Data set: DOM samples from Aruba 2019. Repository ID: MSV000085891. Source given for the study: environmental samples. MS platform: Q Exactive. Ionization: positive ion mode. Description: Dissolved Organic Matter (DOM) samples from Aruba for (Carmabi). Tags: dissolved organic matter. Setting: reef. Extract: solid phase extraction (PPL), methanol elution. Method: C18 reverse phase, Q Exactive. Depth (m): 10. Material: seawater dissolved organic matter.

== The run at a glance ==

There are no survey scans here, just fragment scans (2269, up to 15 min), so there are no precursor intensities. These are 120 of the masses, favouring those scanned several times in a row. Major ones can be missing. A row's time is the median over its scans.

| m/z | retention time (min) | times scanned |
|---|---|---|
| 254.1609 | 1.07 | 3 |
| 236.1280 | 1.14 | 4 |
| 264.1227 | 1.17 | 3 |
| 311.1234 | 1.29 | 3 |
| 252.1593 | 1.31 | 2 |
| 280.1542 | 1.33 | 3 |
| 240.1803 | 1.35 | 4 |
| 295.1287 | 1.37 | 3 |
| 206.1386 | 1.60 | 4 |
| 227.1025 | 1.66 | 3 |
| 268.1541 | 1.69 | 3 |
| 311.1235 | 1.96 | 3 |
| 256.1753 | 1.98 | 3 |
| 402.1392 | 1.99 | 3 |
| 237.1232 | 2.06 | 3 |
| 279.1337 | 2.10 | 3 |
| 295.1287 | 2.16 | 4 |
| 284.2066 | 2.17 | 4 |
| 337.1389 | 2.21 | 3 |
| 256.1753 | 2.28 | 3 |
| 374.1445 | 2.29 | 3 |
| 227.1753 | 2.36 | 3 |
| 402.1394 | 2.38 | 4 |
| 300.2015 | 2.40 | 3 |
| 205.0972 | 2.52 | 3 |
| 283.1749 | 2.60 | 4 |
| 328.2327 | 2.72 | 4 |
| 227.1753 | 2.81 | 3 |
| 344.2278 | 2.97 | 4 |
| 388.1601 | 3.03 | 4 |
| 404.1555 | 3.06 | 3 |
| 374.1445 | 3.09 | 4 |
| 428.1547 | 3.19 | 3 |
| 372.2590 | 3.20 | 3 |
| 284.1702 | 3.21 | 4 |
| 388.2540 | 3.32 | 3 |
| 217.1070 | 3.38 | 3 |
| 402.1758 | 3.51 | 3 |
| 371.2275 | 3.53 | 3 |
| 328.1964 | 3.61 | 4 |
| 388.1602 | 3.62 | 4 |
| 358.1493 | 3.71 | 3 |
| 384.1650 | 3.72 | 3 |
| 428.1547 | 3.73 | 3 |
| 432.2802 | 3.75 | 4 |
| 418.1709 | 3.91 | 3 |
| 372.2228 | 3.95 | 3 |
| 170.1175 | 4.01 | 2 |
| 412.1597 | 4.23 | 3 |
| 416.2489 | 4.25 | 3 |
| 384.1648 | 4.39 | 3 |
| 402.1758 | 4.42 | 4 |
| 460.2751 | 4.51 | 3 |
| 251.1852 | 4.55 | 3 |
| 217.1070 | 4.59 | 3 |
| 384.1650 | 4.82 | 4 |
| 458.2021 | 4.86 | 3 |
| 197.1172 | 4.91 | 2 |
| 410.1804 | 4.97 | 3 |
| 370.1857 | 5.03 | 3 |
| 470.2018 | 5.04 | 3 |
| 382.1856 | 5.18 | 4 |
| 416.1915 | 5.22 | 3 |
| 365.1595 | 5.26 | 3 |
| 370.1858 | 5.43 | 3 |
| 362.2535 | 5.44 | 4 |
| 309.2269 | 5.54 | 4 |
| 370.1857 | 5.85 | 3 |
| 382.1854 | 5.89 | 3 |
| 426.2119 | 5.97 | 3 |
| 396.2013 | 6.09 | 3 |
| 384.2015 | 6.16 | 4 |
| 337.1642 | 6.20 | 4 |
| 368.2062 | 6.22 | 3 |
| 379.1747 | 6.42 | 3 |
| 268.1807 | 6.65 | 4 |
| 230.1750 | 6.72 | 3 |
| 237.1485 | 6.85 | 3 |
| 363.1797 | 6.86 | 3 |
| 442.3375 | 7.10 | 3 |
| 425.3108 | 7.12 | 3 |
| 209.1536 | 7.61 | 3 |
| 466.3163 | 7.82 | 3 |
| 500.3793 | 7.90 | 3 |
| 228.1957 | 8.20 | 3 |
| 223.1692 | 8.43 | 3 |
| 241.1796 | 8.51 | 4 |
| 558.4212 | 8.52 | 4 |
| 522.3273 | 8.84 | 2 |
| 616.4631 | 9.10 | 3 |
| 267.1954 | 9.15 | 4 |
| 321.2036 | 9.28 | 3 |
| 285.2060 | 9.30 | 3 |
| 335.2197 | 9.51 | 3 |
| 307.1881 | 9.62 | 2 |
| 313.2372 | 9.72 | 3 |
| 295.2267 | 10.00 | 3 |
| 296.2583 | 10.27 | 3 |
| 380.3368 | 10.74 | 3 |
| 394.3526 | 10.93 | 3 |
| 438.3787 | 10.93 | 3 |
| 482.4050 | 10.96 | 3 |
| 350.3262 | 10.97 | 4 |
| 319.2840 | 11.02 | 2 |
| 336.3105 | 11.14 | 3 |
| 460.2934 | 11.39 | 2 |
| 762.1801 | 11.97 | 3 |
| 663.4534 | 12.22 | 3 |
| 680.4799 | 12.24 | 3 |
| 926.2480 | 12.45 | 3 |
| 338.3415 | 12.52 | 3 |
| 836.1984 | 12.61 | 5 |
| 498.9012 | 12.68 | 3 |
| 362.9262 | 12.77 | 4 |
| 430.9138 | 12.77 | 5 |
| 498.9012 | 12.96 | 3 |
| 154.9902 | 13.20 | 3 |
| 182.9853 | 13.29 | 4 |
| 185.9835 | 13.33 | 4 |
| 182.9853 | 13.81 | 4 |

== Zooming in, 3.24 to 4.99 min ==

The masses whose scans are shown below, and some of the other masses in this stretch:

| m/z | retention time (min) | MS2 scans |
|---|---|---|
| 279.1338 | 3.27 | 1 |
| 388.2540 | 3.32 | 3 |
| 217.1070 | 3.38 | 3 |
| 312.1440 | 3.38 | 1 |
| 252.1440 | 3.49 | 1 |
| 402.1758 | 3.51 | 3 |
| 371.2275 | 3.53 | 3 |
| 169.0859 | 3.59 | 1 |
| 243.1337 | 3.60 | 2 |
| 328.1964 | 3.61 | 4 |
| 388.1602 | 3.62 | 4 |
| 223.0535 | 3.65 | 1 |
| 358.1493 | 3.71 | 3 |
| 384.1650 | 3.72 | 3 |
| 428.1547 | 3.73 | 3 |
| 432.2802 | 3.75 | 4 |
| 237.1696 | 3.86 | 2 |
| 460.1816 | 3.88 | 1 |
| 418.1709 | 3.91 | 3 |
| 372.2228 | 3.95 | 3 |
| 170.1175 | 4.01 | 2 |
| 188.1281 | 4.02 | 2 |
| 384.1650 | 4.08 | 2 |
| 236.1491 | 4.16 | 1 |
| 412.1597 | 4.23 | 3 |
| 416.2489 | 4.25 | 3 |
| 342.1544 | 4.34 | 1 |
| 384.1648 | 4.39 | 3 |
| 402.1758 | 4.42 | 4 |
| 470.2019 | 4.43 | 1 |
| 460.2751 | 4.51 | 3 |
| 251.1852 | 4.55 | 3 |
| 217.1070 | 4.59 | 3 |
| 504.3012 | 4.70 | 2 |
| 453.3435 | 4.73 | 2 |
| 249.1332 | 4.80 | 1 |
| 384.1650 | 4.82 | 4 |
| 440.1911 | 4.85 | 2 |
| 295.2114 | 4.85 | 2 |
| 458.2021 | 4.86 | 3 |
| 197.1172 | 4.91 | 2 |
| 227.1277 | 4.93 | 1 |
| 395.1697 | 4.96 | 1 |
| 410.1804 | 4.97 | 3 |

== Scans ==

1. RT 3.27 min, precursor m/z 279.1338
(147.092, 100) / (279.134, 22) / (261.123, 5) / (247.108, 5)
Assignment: Likely alpha-ribazole, Cc1cc2ncn(C3OC(CO)C(O)C3O)c2cc1C (C14H18N2O4, [M+H]+).
Peak formulas, by exact mass: 147.092 = C9H11N2+ loss of C5H8O4 | 247.108 = C13H15N2O3+ loss of CH4O | 261.123 = C14H17N2O3+ loss of H2O | 279.134 = C14H19N2O4+ (precursor)
Ranked candidates for C14H18N2O4 [M+H]+: alpha-ribazole, Cc1cc2ncn(C3OC(CO)C(O)C3O)c2cc1C 0.80 | other 0.20

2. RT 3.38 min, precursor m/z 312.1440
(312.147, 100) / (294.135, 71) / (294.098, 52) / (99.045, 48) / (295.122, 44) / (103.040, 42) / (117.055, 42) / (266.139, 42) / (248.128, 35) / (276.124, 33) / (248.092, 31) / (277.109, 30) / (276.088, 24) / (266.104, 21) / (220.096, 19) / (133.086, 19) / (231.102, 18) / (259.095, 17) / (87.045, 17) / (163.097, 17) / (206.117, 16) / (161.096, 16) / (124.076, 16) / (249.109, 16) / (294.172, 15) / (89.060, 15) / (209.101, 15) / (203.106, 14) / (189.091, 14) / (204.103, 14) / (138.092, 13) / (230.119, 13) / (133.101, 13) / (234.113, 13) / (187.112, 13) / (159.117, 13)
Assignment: Ion formula C15H22NO6+; adduct and structure open.
Peak formulas, by exact mass: 87.045 = C4H7O2+ | 89.060 = C4H9O2+ | 99.045 = C5H7O2+ | 103.040 = C4H7O3+ | 117.055 = C5H9O3+ loss of C10H13NO3 | 124.076 = C7H10NO+ loss of C8H12O5 | 133.086 = C6H13O3+ loss of C9H9NO3 | 133.101 = C10H13+ loss of C5H9NO6 | 138.092 = C8H12NO+ loss of C7H10O5 | 159.117 = C12H15+ loss of C3H7NO6 | 161.096 = C11H13O+ loss of C4H9NO5 | 163.097 = C7H15O4+ loss of C8H7NO2 | 187.112 = C13H15O+ loss of C2H7NO5 | 189.091 = C12H13O2+ loss of C3H9NO4 | 203.106 = C13H15O2+ loss of C2H7NO4 | 204.103 = C12H14NO2+ loss of C3H8O4 | 206.117 = C12H16NO2+ loss of C3H6O4 | 209.101 = C8H17O6+ loss of C7H5N | 230.119 = C14H16NO2+ | 231.102 = C14H15O3+ | 234.113 = C13H16NO3+ loss of C2H6O3 | 248.092 = C13H14NO4+ | 248.128 = C14H18NO3+ loss of CH2O2 + H2O | 266.139 = C14H20NO4+ loss of CH2O2 | 276.124 = C15H18NO4+ loss of 2 H2O | 294.135 = C15H20NO5+ loss of H2O | 312.147 = C15H22NO6+ (precursor)

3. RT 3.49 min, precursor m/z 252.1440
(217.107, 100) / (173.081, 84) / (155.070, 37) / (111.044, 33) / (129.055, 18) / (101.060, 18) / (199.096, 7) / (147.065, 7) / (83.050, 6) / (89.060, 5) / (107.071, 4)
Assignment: Ion formula C10H22NO6+; adduct and structure open.
Peak formulas, by exact mass: 83.050 = C5H7O+ | 89.060 = C4H9O2+ loss of C6H13NO4 | 101.060 = C5H9O2+ loss of C5H13NO4 | 107.071 = C4H11O3+ loss of C6H11NO3 | 111.044 = C6H7O2+ | 129.055 = C6H9O3+ | 147.065 = C6H11O4+ loss of C4H11NO2 | 155.070 = C8H11O3+ | 173.081 = C8H13O4+ | 199.096 = C10H15O4+ loss of 2 H2O + NH3 | 217.107 = C10H17O5+ loss of H2O + NH3

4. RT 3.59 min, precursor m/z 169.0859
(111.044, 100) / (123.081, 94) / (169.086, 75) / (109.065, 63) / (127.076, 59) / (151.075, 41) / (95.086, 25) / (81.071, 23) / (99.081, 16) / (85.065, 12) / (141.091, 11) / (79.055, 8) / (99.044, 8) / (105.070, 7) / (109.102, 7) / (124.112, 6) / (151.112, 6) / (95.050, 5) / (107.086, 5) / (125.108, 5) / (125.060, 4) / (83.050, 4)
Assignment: Ion C9H13O3+, likely [M+H]+ of C9H12O3; structure open.
Peak formulas, by exact mass: 79.055 = C6H7+ loss of C3H6O3 | 81.071 = C6H9+ loss of C3H4O3 | 83.050 = C5H7O+ loss of C4H6O2 | 85.065 = C5H9O+ loss of C4H4O2 | 95.050 = C6H7O+ loss of C3H6O2 | 95.086 = C7H11+ loss of C2H2O3 | 99.044 = C5H7O2+ loss of C4H6O | 99.081 = C6H11O+ loss of C3H2O2 | 105.070 = C8H9+ loss of CH2O2 + H2O | 107.086 = C8H11+ loss of CH2O3 | 109.065 = C7H9O+ loss of C2H4O2 | 111.044 = C6H7O2+ loss of C3H6O | 123.081 = C8H11O+ loss of CH2O2 | 125.060 = C7H9O2+ loss of C2H4O | 127.076 = C7H11O2+ loss of C2H2O | 141.091 = C8H13O2+ loss of CO | 151.075 = C9H11O2+ loss of H2O | 169.086 = C9H13O3+ (precursor)
Ranked candidates for C9H12O3 [M+H]+: 3-methyl-2-(3-oxobutyl)-2H-furan-5-one, CC(=O)CCC1OC(=O)C=C1C 0.22 | 3,5-dimethyl-5-(2-oxopropyl)furan-2-one, CC(=O)CC1(C)C=C(C)C(=O)O1 0.04 | 8-oxaspiro[4.5]decane-7,9-dione, O=C1CC2(CCCC2)CC(=O)O1 0.03 | other 0.71

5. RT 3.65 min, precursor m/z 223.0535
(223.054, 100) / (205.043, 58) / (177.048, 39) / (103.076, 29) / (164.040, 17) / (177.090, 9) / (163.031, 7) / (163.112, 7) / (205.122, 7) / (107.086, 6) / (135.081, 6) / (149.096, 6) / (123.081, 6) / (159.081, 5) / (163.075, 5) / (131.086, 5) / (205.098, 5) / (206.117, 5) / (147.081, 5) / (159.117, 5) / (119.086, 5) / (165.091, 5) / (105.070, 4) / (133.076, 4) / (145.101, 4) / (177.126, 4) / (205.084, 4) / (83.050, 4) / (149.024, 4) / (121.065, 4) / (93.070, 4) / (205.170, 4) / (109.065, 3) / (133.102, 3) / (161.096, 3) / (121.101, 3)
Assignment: Best ion formula, uncertain: C10H11N2O2S+.
Peak formulas, by exact mass: 83.050 = C5H7O+ loss of C5H4N2OS | 93.070 = C7H9+ loss of C3H2N2O2S | 105.070 = C8H9+ loss of C2H2N2O2S | 107.086 = C8H11+ loss of C2N2O2S | 109.065 = C7H9O+ loss of C3H2N2OS | 119.086 = C9H11+ loss of CN2O2S | 121.065 = C8H9O+ loss of C2H2N2OS | 123.081 = C8H11O+ loss of C2N2OS | 131.086 = C10H11+ loss of N2O2S | 133.076 = C8H9N2+ loss of C2H2O2S | 135.081 = C9H11O+ loss of CN2OS | 147.081 = C10H11O+ loss of N2OS | 163.075 = C10H11O2+ loss of N2S | 164.040 = C8H8N2S+• | 177.048 = C9H9N2S+ loss of CH2O2 | 205.043 = C10H9N2OS+ loss of H2O | 223.054 = C10H11N2O2S+ (precursor)

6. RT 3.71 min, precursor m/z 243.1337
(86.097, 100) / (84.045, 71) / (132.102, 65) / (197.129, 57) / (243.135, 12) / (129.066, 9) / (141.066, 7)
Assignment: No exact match. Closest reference: Pyroglutamylvaline, CC(C)C(NC(=O)C1CCC(=O)N1)C(=O)O ([M+H]+ 229.1183), shifted by +14.0157 (+CH2). 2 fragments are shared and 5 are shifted. Ion C11H19N2O4+, neutral C11H18N2O4. Probably one more CH2 (methylated form or homolog); the site is not known. The formula is firmer than the structure.
Peak formulas, by exact mass: 84.045 = C4H6NO+ loss of C7H13NO3 | 86.097 = C5H12N+ loss of C6H7NO4 | 129.066 = C5H9N2O2+ loss of C6H10O2 | 132.102 = C6H14NO2+ loss of C5H5NO2 | 197.129 = C10H17N2O2+ loss of CH2O2 | 243.135 = C11H19N2O4+ (precursor)

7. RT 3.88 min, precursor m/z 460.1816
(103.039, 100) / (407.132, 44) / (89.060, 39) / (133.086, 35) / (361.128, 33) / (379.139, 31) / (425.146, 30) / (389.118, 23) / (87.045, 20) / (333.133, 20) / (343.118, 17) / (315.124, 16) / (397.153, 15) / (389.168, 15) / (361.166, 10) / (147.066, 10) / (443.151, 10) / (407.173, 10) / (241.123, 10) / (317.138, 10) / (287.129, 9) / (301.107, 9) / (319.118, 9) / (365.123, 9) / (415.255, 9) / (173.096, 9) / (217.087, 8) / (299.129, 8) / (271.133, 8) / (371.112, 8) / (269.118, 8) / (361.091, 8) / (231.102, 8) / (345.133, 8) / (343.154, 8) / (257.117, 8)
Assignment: Ion C20H30NO11+, likely [M+NH4]+ of C20H26O11; structure open.
Peak formulas, by exact mass: 87.045 = C4H7O2+ | 89.060 = C4H9O2+ | 103.039 = C4H7O3+ | 133.086 = C6H13O3+ | 147.066 = C6H11O4+ | 173.096 = C12H13O+ | 217.087 = C13H13O3+ | 231.102 = C14H15O3+ | 241.123 = C16H17O2+ | 269.118 = C17H17O3+ | 271.133 = C17H19O3+ | 287.129 = C17H19O4+ | 299.129 = C18H19O4+ | 315.124 = C18H19O5+ | 317.138 = C18H21O5+ | 319.118 = C17H19O6+ | 333.133 = C18H21O6+ | 343.118 = C19H19O6+ | 361.128 = C19H21O7+ | 365.123 = C18H21O8+ | 379.139 = C19H23O8+ | 389.168 = C17H27NO9+• | 425.146 = C20H25O10+ loss of H2O + NH3
Ranked candidates for C20H26O11 [M+NH4]+: Yadanziolide B, CC1=CC(=O)C(O)C2(C)C1C(O)C1OC(=O)C(O)C3(O)C4(CO)OCC13C2C(O)C4O 0.09 | Pasakbumin D, CC1=CC(=O)C(O)C2(C)C1CC1OC(=O)C(O)C3(O)C(O)(CO)C(O)C4(O)OCC13C42 0.05 | other 0.86

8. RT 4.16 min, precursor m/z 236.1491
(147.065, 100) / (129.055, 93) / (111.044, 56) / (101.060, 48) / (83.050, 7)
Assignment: Ion formula C10H22NO5+; adduct and structure open.
Peak formulas, by exact mass: 83.050 = C5H7O+ | 101.060 = C5H9O2+ loss of C5H13NO3 | 111.044 = C6H7O2+ | 129.055 = C6H9O3+ | 147.065 = C6H11O4+ loss of C4H11NO

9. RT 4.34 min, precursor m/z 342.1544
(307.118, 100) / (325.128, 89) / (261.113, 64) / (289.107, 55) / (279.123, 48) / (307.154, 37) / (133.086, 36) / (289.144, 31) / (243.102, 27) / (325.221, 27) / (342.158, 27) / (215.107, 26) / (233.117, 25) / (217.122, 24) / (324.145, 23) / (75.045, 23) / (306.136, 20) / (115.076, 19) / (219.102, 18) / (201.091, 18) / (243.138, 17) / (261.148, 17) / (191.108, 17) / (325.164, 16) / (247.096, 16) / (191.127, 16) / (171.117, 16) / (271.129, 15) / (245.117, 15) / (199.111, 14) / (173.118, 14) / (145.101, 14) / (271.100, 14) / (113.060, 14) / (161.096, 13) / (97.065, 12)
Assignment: Ion formula C16H24NO7+; adduct and structure open.
Peak formulas, by exact mass: 75.045 = C3H7O2+ | 97.065 = C6H9O+ | 113.060 = C6H9O2+ | 115.076 = C6H11O2+ | 133.086 = C6H13O3+ | 145.101 = C11H13+ loss of C5H11NO7 | 161.096 = C11H13O+ loss of C5H11NO6 | 171.117 = C13H15+ loss of C3H9NO7 | 173.118 = C9H17O3+ loss of C7H7NO4 | 199.111 = C14H15O+ | 201.091 = C13H13O2+ | 215.107 = C14H15O2+ | 217.122 = C14H17O2+ loss of C2H7NO5 | 219.102 = C13H15O3+ loss of C3H9NO4 | 233.117 = C14H17O3+ loss of C2H7NO4 | 243.102 = C15H15O3+ | 245.117 = C15H17O3+ | 247.096 = C14H15O4+ | 261.113 = C15H17O4+ | 279.123 = C15H19O5+ loss of CH5NO2 | 289.107 = C16H17O5+ loss of 2 H2O + NH3 | 307.118 = C16H19O6+ loss of H2O + NH3 | 324.145 = C16H22NO6+ loss of H2O | 325.128 = C16H21O7+ loss of NH3 | 342.158 = C16H24NO7+ (precursor)

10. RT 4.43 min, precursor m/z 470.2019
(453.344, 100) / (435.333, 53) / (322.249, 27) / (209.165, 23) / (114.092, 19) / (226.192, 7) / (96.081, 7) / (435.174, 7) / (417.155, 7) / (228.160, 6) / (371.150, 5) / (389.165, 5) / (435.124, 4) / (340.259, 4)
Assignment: Ion C22H32NO10+, likely [M+NH4]+ of C22H28O10; structure open. Much of the strong signal is not assigned to this ion.

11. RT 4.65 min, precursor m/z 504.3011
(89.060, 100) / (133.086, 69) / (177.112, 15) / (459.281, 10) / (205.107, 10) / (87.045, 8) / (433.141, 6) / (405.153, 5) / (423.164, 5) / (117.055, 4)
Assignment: Ion C21H46NO12+, likely [M+NH4]+ of C21H42O12; structure open. Class: Carboxylic acids and derivatives.
Peak formulas, by exact mass: 87.045 = C4H7O2+ | 89.060 = C4H9O2+ | 117.055 = C5H9O3+ | 133.086 = C6H13O3+ | 177.112 = C8H17O4+ | 205.107 = C9H17O5+ | 459.281 = C20H43O11+ loss of CH3NO
Ranked candidates for C21H42O12 [M+NH4]+: O=C(O)CCOCCOCCOCCOCCOCCOCCOCCOCCOCCO 0.14 | COC(=O)COCCOCCOCCOCCOCCOCCOCCOCCOCCO 0.07 | other 0.79

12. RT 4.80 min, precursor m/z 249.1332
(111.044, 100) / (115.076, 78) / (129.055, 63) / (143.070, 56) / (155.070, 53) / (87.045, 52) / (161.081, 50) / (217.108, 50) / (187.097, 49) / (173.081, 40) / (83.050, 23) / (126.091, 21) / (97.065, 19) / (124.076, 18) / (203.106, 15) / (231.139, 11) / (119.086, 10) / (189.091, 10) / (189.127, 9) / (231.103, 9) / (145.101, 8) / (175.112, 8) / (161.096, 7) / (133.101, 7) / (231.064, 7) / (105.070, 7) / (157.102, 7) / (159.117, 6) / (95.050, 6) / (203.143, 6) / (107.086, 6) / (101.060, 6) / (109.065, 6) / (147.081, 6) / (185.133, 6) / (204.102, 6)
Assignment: Ion C11H21O6+, likely [M+H]+ of C11H20O6; structure open.
Peak formulas, by exact mass: 83.050 = C5H7O+ loss of C6H14O5 | 87.045 = C4H7O2+ loss of C7H14O4 | 95.050 = C6H7O+ | 97.065 = C6H9O+ loss of C5H12O5 | 101.060 = C5H9O2+ loss of C6H12O4 | 105.070 = C8H9+ | 107.086 = C8H11+ | 109.065 = C7H9O+ | 111.044 = C6H7O2+ | 115.076 = C6H11O2+ loss of C5H10O4 | 119.086 = C9H11+ | 129.055 = C6H9O3+ loss of C5H12O3 | 133.101 = C10H13+ | 143.070 = C7H11O3+ loss of C4H10O3 | 147.081 = C10H11O+ | 155.070 = C8H11O3+ | 161.081 = C7H13O4+ loss of C4H8O2 | 173.081 = C8H13O4+ loss of C3H8O2 | 187.097 = C9H15O4+ loss of C2H6O2 | 217.108 = C10H17O5+ loss of CH4O
Ranked candidates for C11H20O6 [M+H]+: 6-O-[2-(2-hydroxyethoxy)ethyl] 1-O-methyl hexanedioate, COC(=O)CCCCC(=O)OCCOCCO (in silico) 0.13 | O=C(O)CCCCCC(=O)OCCOCCO (in silico) 0.04 | other 0.83

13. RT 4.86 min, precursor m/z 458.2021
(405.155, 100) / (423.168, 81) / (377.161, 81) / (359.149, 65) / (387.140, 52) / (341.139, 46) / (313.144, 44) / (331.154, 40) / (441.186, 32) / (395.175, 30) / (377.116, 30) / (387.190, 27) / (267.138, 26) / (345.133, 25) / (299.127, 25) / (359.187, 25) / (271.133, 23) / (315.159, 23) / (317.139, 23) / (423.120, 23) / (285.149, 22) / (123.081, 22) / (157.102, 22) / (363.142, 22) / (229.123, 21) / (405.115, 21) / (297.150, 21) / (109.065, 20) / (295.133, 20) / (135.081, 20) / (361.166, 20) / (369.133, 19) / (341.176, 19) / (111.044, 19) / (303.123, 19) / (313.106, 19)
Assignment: Ion formula C21H32NO10+; adduct and structure open.
Peak formulas, by exact mass: 109.065 = C7H9O+ | 111.044 = C6H7O2+ | 123.081 = C8H11O+ | 135.081 = C9H11O+ | 157.102 = C12H13+ | 229.123 = C15H17O2+ | 267.138 = C18H19O2+ | 285.149 = C18H21O3+ | 295.133 = C19H19O3+ | 297.150 = C19H21O3+ | 313.144 = C19H21O4+ | 315.159 = C19H23O4+ | 317.139 = C18H21O5+ | 331.154 = C19H23O5+ | 341.139 = C20H21O5+ | 345.133 = C19H21O6+ | 359.149 = C20H23O6+ | 361.166 = C20H25O6+ | 387.190 = C18H29NO8+• | 405.155 = C21H25O8+ loss of 2 H2O + NH3

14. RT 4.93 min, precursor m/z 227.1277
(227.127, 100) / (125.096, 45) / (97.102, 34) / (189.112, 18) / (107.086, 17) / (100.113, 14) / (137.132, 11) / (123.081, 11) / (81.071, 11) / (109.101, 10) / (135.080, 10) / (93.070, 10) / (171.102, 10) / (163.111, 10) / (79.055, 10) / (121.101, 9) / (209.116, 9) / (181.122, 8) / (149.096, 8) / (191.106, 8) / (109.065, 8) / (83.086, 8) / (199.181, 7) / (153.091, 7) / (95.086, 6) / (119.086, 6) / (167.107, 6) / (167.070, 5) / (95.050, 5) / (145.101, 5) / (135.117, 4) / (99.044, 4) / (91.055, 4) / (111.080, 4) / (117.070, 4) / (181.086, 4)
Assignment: Ion formula C12H19O4+; adduct and structure open.
Peak formulas, by exact mass: 79.055 = C6H7+ loss of C6H12O4 | 81.071 = C6H9+ loss of C6H10O4 | 83.086 = C6H11+ loss of C6H8O4 | 91.055 = C7H7+ loss of C5H12O4 | 93.070 = C7H9+ loss of C5H10O4 | 95.050 = C6H7O+ loss of C6H12O3 | 95.086 = C7H11+ loss of C5H8O4 | 97.102 = C7H13+ loss of C5H6O4 | 99.044 = C5H7O2+ loss of C7H12O2 | 107.086 = C8H11+ loss of C4H8O4 | 109.065 = C7H9O+ loss of C5H10O3 | 109.101 = C8H13+ loss of C4H6O4 | 111.080 = C7H11O+ loss of C5H8O3 | 117.070 = C9H9+ | 119.086 = C9H11+ loss of C3H8O4 | 121.101 = C9H13+ loss of C3H6O4 | 123.081 = C8H11O+ loss of C4H8O3 | 125.096 = C8H13O+ loss of C4H6O3 | 135.080 = C9H11O+ loss of C3H8O3 | 135.117 = C10H15+ loss of C2H4O4 | 137.132 = C10H17+ loss of C2H2O4 | 145.101 = C11H13+ | 149.096 = C10H13O+ loss of C2H6O3 | 153.091 = C9H13O2+ loss of C3H6O2 | 163.111 = C11H15O+ loss of CH2O2 + H2O | 167.070 = C9H11O3+ loss of C3H8O | 167.107 = C10H15O2+ loss of C2H4O2 | 171.102 = C9H15O3+ loss of C3H4O | 181.086 = C10H13O3+ loss of C2H6O | 181.122 = C11H17O2+ loss of CH2O2 | 189.112 = C9H17O4+ loss of C3H2 | 191.106 = C12H15O2+ loss of 2 H2O | 227.127 = C12H19O4+ (precursor)

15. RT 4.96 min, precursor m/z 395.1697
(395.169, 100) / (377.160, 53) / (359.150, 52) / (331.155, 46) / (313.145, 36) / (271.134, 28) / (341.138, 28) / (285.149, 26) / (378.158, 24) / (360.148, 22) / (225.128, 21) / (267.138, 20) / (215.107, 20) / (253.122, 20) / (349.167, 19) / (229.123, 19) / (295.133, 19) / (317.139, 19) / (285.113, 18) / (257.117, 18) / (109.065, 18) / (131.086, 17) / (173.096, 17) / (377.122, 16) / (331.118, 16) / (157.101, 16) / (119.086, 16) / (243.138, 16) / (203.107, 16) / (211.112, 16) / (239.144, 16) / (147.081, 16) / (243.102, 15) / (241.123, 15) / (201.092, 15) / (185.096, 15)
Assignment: Ion formula C20H27O8+; adduct and structure open.
Peak formulas, by exact mass: 109.065 = C7H9O+ | 119.086 = C9H11+ | 131.086 = C10H11+ | 147.081 = C10H11O+ | 157.101 = C12H13+ | 173.096 = C12H13O+ | 185.096 = C13H13O+ | 201.092 = C13H13O2+ loss of C7H14O6 | 203.107 = C13H15O2+ loss of C7H12O6 | 211.112 = C15H15O+ loss of C5H12O7 | 215.107 = C14H15O2+ loss of C6H12O6 | 225.128 = C16H17O+ loss of C4H10O7 | 229.123 = C15H17O2+ loss of C5H10O6 | 239.144 = C17H19O+ loss of C3H8O7 | 241.123 = C16H17O2+ loss of C4H10O6 | 243.102 = C15H15O3+ loss of C5H12O5 | 243.138 = C16H19O2+ loss of C4H8O6 | 253.122 = C17H17O2+ | 257.117 = C16H17O3+ loss of C4H10O5 | 267.138 = C18H19O2+ | 271.134 = C17H19O3+ loss of C3H8O5 | 285.113 = C17H17O4+ | 285.149 = C18H21O3+ loss of C2H6O5 | 295.133 = C19H19O3+ | 313.145 = C19H21O4+ | 317.139 = C18H21O5+ loss of C2H6O3 | 331.118 = C18H19O6+ | 331.155 = C19H23O5+ loss of CH2O2 + H2O | 341.138 = C20H21O5+ loss of 3 H2O | 359.150 = C20H23O6+ loss of 2 H2O | 377.160 = C20H25O7+ loss of H2O | 395.169 = C20H27O8+ (precursor)

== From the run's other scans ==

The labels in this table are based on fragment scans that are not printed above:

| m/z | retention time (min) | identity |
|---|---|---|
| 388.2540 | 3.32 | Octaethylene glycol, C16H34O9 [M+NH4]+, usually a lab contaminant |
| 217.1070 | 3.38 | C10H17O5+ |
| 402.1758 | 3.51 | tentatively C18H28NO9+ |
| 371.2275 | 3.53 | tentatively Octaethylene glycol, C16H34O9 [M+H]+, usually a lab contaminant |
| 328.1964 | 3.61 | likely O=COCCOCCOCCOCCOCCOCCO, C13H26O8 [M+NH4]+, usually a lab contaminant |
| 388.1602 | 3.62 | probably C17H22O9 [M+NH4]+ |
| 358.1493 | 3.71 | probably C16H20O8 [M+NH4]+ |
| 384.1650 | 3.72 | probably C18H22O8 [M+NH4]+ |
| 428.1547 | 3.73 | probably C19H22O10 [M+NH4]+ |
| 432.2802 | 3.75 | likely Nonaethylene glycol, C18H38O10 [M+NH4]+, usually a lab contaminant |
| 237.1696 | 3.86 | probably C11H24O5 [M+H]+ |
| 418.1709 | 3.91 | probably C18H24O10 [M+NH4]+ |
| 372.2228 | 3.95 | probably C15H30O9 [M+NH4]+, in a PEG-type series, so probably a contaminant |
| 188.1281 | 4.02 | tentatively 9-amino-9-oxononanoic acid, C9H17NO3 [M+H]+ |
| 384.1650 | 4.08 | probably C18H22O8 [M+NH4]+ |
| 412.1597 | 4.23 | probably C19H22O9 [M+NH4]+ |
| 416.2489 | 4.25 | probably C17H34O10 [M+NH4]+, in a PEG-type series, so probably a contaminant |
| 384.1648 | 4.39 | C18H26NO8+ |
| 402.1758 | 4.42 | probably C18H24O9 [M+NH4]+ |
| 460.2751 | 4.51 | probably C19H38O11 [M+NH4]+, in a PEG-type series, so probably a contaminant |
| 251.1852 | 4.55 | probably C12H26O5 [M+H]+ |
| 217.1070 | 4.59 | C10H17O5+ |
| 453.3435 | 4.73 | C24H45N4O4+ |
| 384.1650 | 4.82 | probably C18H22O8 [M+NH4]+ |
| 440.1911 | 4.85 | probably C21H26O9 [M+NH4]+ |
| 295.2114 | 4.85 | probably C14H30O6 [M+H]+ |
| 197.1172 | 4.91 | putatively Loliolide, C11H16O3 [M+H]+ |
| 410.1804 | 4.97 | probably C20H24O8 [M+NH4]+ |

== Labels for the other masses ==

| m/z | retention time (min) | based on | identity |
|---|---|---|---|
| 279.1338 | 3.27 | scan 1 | likely alpha-ribazole, C14H18N2O4 [M+H]+ |
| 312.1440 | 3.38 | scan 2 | C15H22NO6+ |
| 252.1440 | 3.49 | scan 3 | C10H22NO6+ |
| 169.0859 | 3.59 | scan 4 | probably C9H12O3 [M+H]+ |
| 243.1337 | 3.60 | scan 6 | probably C11H18N2O4 [M+H]+ |
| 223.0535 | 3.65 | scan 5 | tentatively C10H11N2O2S+ |
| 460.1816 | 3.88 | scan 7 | probably C20H26O11 [M+NH4]+ |
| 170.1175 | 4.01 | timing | probably [M+H-H2O]+ of the molecule that gives 188.1281 (tentatively 9-amino-9-oxononanoic acid) |
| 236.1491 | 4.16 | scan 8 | C10H22NO5+ |
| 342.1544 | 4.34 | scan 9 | C16H24NO7+ |
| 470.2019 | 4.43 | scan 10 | probably C22H28O10 [M+NH4]+ (the spectrum may be mixed) |
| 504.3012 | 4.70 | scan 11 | probably C21H42O12 [M+NH4]+, in a PEG-type series, so probably a contaminant |
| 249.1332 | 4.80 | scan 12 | probably C11H20O6 [M+H]+ |
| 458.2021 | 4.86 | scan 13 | C21H32NO10+ |
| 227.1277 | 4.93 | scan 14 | C12H19O4+ |
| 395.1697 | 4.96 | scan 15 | C20H27O8+ |

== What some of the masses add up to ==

- At 4.02 min, 2 masses probably come from one molecule, tentatively 9-amino-9-oxononanoic acid (C9H17NO3): 188.1281 [M+H]+ and 170.1175 [M+H-H2O]+.